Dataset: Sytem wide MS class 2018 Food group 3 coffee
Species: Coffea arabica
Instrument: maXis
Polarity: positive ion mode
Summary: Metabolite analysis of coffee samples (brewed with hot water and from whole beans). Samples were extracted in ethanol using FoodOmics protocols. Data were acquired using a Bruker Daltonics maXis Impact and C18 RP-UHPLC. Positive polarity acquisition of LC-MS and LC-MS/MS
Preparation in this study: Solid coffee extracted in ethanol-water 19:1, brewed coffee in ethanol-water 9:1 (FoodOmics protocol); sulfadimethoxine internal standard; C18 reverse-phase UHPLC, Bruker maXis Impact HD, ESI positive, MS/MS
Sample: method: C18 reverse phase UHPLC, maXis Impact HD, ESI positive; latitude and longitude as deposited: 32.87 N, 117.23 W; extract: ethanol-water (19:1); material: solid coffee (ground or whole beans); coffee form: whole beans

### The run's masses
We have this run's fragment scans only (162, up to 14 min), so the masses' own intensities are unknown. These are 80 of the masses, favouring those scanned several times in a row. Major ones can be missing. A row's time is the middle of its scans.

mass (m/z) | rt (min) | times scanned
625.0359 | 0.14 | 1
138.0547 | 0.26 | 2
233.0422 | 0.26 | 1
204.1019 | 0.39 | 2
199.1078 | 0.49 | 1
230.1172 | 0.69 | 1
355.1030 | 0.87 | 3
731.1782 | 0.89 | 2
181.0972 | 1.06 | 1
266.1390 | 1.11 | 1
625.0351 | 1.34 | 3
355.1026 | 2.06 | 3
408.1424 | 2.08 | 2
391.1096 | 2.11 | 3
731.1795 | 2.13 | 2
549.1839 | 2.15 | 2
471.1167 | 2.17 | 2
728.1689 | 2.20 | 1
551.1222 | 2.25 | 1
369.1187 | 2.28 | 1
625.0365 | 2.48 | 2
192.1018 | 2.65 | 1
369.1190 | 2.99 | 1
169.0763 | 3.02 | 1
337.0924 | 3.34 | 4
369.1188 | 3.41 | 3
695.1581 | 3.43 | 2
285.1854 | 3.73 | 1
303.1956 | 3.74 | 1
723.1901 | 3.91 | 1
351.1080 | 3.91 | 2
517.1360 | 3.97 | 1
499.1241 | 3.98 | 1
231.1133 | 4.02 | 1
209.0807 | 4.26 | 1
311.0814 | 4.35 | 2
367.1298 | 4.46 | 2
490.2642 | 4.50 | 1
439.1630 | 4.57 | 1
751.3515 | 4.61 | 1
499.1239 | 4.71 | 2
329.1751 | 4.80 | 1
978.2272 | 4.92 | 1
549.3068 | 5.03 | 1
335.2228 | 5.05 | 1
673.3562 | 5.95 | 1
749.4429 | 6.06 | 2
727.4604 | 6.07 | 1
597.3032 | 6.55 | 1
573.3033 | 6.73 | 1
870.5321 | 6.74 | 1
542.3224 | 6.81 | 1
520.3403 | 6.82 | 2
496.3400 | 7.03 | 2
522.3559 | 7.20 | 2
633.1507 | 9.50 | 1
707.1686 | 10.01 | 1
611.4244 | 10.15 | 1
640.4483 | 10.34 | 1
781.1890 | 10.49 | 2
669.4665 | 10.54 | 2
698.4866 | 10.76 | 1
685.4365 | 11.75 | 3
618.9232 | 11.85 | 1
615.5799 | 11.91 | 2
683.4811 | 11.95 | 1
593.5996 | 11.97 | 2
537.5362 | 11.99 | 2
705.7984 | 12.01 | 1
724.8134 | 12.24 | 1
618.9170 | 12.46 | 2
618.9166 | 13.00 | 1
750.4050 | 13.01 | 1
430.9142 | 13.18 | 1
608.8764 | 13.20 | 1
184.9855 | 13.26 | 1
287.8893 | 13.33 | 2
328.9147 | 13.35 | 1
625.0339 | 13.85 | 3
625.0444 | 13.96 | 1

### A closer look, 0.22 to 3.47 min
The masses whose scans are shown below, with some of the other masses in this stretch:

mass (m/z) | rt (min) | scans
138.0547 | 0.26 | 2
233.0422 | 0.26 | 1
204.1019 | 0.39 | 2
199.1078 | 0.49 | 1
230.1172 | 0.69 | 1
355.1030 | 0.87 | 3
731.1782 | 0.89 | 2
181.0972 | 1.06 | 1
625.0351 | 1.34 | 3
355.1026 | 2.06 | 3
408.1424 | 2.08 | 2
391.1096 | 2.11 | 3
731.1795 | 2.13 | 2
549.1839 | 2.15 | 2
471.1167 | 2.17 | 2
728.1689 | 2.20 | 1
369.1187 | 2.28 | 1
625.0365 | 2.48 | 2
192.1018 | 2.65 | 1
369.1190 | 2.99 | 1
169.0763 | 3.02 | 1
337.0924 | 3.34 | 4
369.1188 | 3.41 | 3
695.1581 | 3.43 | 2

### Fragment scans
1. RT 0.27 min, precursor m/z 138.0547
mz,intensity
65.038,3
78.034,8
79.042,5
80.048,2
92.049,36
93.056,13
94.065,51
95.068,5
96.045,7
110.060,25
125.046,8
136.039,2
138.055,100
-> Composition C7H8NO2+; not identified further. Estimated probability 1.00.
Peak formulas, by exact mass:
  65.038 C5H5+ loss of C2H3NO2
  78.034 C5H4N+ loss of C2H4O2
  92.049 C6H6N+ loss of CH2O2
  94.065 C6H8N+ loss of CO2
  96.045 C5H6NO+ loss of C2H2O
  110.060 C6H8NO+ loss of CO
  125.046 C6H7NO2+•
  138.055 precursor

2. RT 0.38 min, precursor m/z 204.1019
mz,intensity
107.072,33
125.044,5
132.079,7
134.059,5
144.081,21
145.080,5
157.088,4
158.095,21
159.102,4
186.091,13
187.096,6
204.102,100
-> Composition C12H14NO2+; not identified further. Estimated probability 0.99.
Chance of each structure for C12H13NO2 [M+H]+:
  Cc1ccc(Cc2ccc(CO)o2)cn1 (in silico), p=0.11
  not listed, p=0.89
Peak formulas, by exact mass:
  107.072 C7H9N+•
  134.059 C8H8NO+ loss of C4H6O
  144.081 C10H10N+ loss of C2H4O2
  157.088 C11H11N+•
  158.095 C11H12N+ loss of CH2O2
  186.091 C12H12NO+ loss of H2O
  204.102 precursor

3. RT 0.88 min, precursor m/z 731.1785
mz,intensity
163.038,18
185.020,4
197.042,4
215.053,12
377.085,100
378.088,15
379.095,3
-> Composition C32H36NaO18+; not identified further. Estimated probability 1.00.
Peak formulas, by exact mass:
  163.038 C9H7O3+
  185.020 C9H6NaO3+

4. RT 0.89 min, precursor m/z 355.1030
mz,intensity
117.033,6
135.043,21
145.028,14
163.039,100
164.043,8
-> [M+H]+ of Chlorogenic Acid (C16H18O9); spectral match. O=C(C=Cc1ccc(O)c(O)c1)OC1CC(O)(C(=O)O)CC(O)C1O The isomer Cryptochlorogenic acid (O=C(C=Cc1ccc(O)c(O)c1)OC1C(O)CC(O)(C(=O)O)CC1O) fits about as well.
Peak formulas, by exact mass:
  117.033 C8H5O+
  135.043 C8H7O2+
  145.028 C9H5O2+
  163.039 C9H7O3+ loss of C7H12O6

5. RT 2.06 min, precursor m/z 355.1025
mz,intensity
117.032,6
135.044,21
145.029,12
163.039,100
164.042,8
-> Putatively Chlorogenic Acid (C16H18O9, [M+H]+): O=C(C=Cc1ccc(O)c(O)c1)OC1CC(O)(C(=O)O)CC(O)C1O Ambiguous: Cryptochlorogenic acid (O=C(C=Cc1ccc(O)c(O)c1)OC1C(O)CC(O)(C(=O)O)CC1O) fits too.
Peak formulas, by exact mass:
  117.032 C8H5O+
  135.044 C8H7O2+
  145.029 C9H5O2+
  163.039 C9H7O3+ loss of C7H12O6

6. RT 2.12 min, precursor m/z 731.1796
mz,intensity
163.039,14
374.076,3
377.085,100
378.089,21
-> Appears at about the same time as scan 5, and the two masses fit one molecule, C16H18O9, as [M+H]+ there and [2M+Na]+ here. That would make the ion C32H36NaO18+.
Peak formulas, by exact mass:
  163.039 C9H7O3+

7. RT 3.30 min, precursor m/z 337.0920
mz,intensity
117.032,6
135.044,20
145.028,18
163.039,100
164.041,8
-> C16H17O8+; most likely C16H16O8 as [M+H]+. No structure assigned. Estimated probability 0.81.
Chance of each structure for C16H16O8 [M+H]+:
  Dactylifric acid, O=C(C=Cc1ccc(O)c(O)c1)OC1C=C(C(=O)O)CC(O)C1O, p=0.14
  3-Caffeoylquinic acid lactone, O=C(C=Cc1ccc(O)c(O)c1)OC1CC2(O)CC(OC2=O)C1O, p=0.09
  4-o-caffeoylshikimic acid, O=C(C=Cc1ccc(O)c(O)c1)OC1C(O)C=C(C(=O)O)CC1O, p=0.07
  O=C(C=Cc1ccc(O)c(O)c1)OC12CC(O)C(O)C(C1)OC2=O, p=0.05
  not listed, p=0.65
Peak formulas, by exact mass:
  117.032 C8H5O+
  135.044 C8H7O2+
  145.028 C9H5O2+ loss of C7H12O6
  163.039 C9H7O3+ loss of C7H10O5

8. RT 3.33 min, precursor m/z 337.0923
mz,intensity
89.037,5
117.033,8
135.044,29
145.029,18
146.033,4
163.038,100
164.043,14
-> C16H17O8+; most likely C16H16O8 as [M+H]+. No structure assigned. Estimated probability 0.81. Class: Cinnamic acids and derivatives.
Chance of each structure for C16H16O8 [M+H]+:
  Dactylifric acid, O=C(C=Cc1ccc(O)c(O)c1)OC1C=C(C(=O)O)CC(O)C1O, p=0.14
  3-Caffeoylquinic acid lactone, O=C(C=Cc1ccc(O)c(O)c1)OC1CC2(O)CC(OC2=O)C1O, p=0.09
  4-o-caffeoylshikimic acid, O=C(C=Cc1ccc(O)c(O)c1)OC1C(O)C=C(C(=O)O)CC1O, p=0.07
  O=C(C=Cc1ccc(O)c(O)c1)OC12CC(O)C(O)C(C1)OC2=O, p=0.05
  not listed, p=0.65
Peak formulas, by exact mass:
  117.033 C8H5O+
  135.044 C8H7O2+
  145.029 C9H5O2+ loss of C7H12O6
  163.038 C9H7O3+ loss of C7H10O5

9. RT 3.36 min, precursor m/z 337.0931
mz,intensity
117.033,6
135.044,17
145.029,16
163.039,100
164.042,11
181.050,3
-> C16H17O8+; most likely C16H16O8 as [M+H]+. No structure assigned. Estimated probability 0.81.
Chance of each structure for C16H16O8 [M+H]+:
  Dactylifric acid, O=C(C=Cc1ccc(O)c(O)c1)OC1C=C(C(=O)O)CC(O)C1O, p=0.14
  3-Caffeoylquinic acid lactone, O=C(C=Cc1ccc(O)c(O)c1)OC1CC2(O)CC(OC2=O)C1O, p=0.09
  4-o-caffeoylshikimic acid, O=C(C=Cc1ccc(O)c(O)c1)OC1C(O)C=C(C(=O)O)CC1O, p=0.07
  O=C(C=Cc1ccc(O)c(O)c1)OC12CC(O)C(O)C(C1)OC2=O, p=0.05
  not listed, p=0.65
Peak formulas, by exact mass:
  117.033 C8H5O+
  135.044 C8H7O2+
  145.029 C9H5O2+ loss of C7H12O6
  163.039 C9H7O3+ loss of C7H10O5

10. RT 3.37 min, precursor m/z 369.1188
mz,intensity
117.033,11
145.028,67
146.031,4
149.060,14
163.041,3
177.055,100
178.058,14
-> 3-O-Feruloylquinic acid, COc1cc(C=CC(=O)OC2CC(O)(C(=O)O)CC(O)C2O)ccc1O or a close isomer (C17H20O9, [M+H]+). Estimated probability 0.97.
Chance of each structure for C17H20O9 [M+H]+:
  3-O-Feruloylquinic acid, COc1cc(C=CC(=O)OC2CC(O)(C(=O)O)CC(O)C2O)ccc1O, p=0.36
  COc1ccc(C=CC(=O)OC2CC(O)(C(=O)O)CC(O)C2O)cc1O, p=0.08
  4-Feruloylquinic acid, COc1cc(C=CC(=O)OC2C(O)CC(O)(C(=O)O)CC2O)ccc1O, p=0.04
  not listed, p=0.52
Peak formulas, by exact mass:
  117.033 C8H5O+
  145.028 C9H5O2+
  149.060 C9H9O2+
  177.055 C10H9O3+ loss of C7H12O6

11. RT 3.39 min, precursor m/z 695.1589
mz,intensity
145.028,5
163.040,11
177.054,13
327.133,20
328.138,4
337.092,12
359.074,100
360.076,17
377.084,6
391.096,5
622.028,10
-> Composition C32H32NaO16+; not identified further. This ion alone may not settle the call. Estimated probability 0.92.
Peak formulas, by exact mass:
  145.028 C9H5O2+
  163.040 C9H7O3+
  177.054 C10H9O3+
  327.133 C21H20NaO2+
  337.092 C16H17O8+

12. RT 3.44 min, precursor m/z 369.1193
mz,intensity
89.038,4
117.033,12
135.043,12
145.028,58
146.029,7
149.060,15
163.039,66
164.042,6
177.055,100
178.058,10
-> 3-O-Feruloylquinic acid, COc1cc(C=CC(=O)OC2CC(O)(C(=O)O)CC(O)C2O)ccc1O or a close isomer (C17H20O9, [M+H]+). Estimated probability 0.97.
Chance of each structure for C17H20O9 [M+H]+:
  3-O-Feruloylquinic acid, COc1cc(C=CC(=O)OC2CC(O)(C(=O)O)CC(O)C2O)ccc1O, p=0.36
  COc1ccc(C=CC(=O)OC2CC(O)(C(=O)O)CC(O)C2O)cc1O, p=0.08
  4-Feruloylquinic acid, COc1cc(C=CC(=O)OC2C(O)CC(O)(C(=O)O)CC2O)ccc1O, p=0.04
  not listed, p=0.52
Peak formulas, by exact mass:
  89.038 C7H5+
  117.033 C8H5O+
  135.043 C8H7O2+
  145.028 C9H5O2+
  149.060 C9H9O2+
  163.039 C9H7O3+
  177.055 C10H9O3+ loss of C7H12O6

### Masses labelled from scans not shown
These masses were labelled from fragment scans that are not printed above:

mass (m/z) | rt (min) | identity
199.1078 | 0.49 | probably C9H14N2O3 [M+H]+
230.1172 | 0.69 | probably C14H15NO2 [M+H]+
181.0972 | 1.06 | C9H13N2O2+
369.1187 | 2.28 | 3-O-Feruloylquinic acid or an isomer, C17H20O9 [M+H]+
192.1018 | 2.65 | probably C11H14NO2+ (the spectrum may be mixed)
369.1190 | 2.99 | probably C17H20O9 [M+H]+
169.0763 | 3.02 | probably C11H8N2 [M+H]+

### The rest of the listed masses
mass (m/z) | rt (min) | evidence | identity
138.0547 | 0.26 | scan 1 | C7H8NO2+
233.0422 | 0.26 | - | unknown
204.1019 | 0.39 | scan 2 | C12H14NO2+
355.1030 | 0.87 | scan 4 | putatively Chlorogenic Acid or an isomer, C16H18O9 [M+H]+
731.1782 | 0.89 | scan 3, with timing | probably [2M+Na]+ of the molecule that gives 355.1030 (putatively Chlorogenic Acid or an isomer)
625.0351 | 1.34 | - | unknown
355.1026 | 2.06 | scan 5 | putatively Chlorogenic Acid or an isomer, C16H18O9 [M+H]+
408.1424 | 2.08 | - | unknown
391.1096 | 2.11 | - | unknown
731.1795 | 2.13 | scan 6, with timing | probably [2M+Na]+ of the molecule that gives 355.1026 (putatively Chlorogenic Acid or an isomer)
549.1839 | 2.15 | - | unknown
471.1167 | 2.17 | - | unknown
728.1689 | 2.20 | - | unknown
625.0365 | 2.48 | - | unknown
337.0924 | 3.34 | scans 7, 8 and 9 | probably C16H16O8 [M+H]+
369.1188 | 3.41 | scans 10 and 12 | 3-O-Feruloylquinic acid or an isomer, C17H20O9 [M+H]+
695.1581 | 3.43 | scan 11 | probably C32H32NaO16+

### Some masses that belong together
- At 0.87 min, 2 masses probably come from one molecule, putatively Chlorogenic Acid or an isomer (C16H18O9): 355.1030 [M+H]+ and 731.1782 [2M+Na]+.
- At 2.06 min, 2 masses probably come from one molecule, putatively Chlorogenic Acid or an isomer (C16H18O9): 355.1026 [M+H]+ and 731.1795 [2M+Na]+.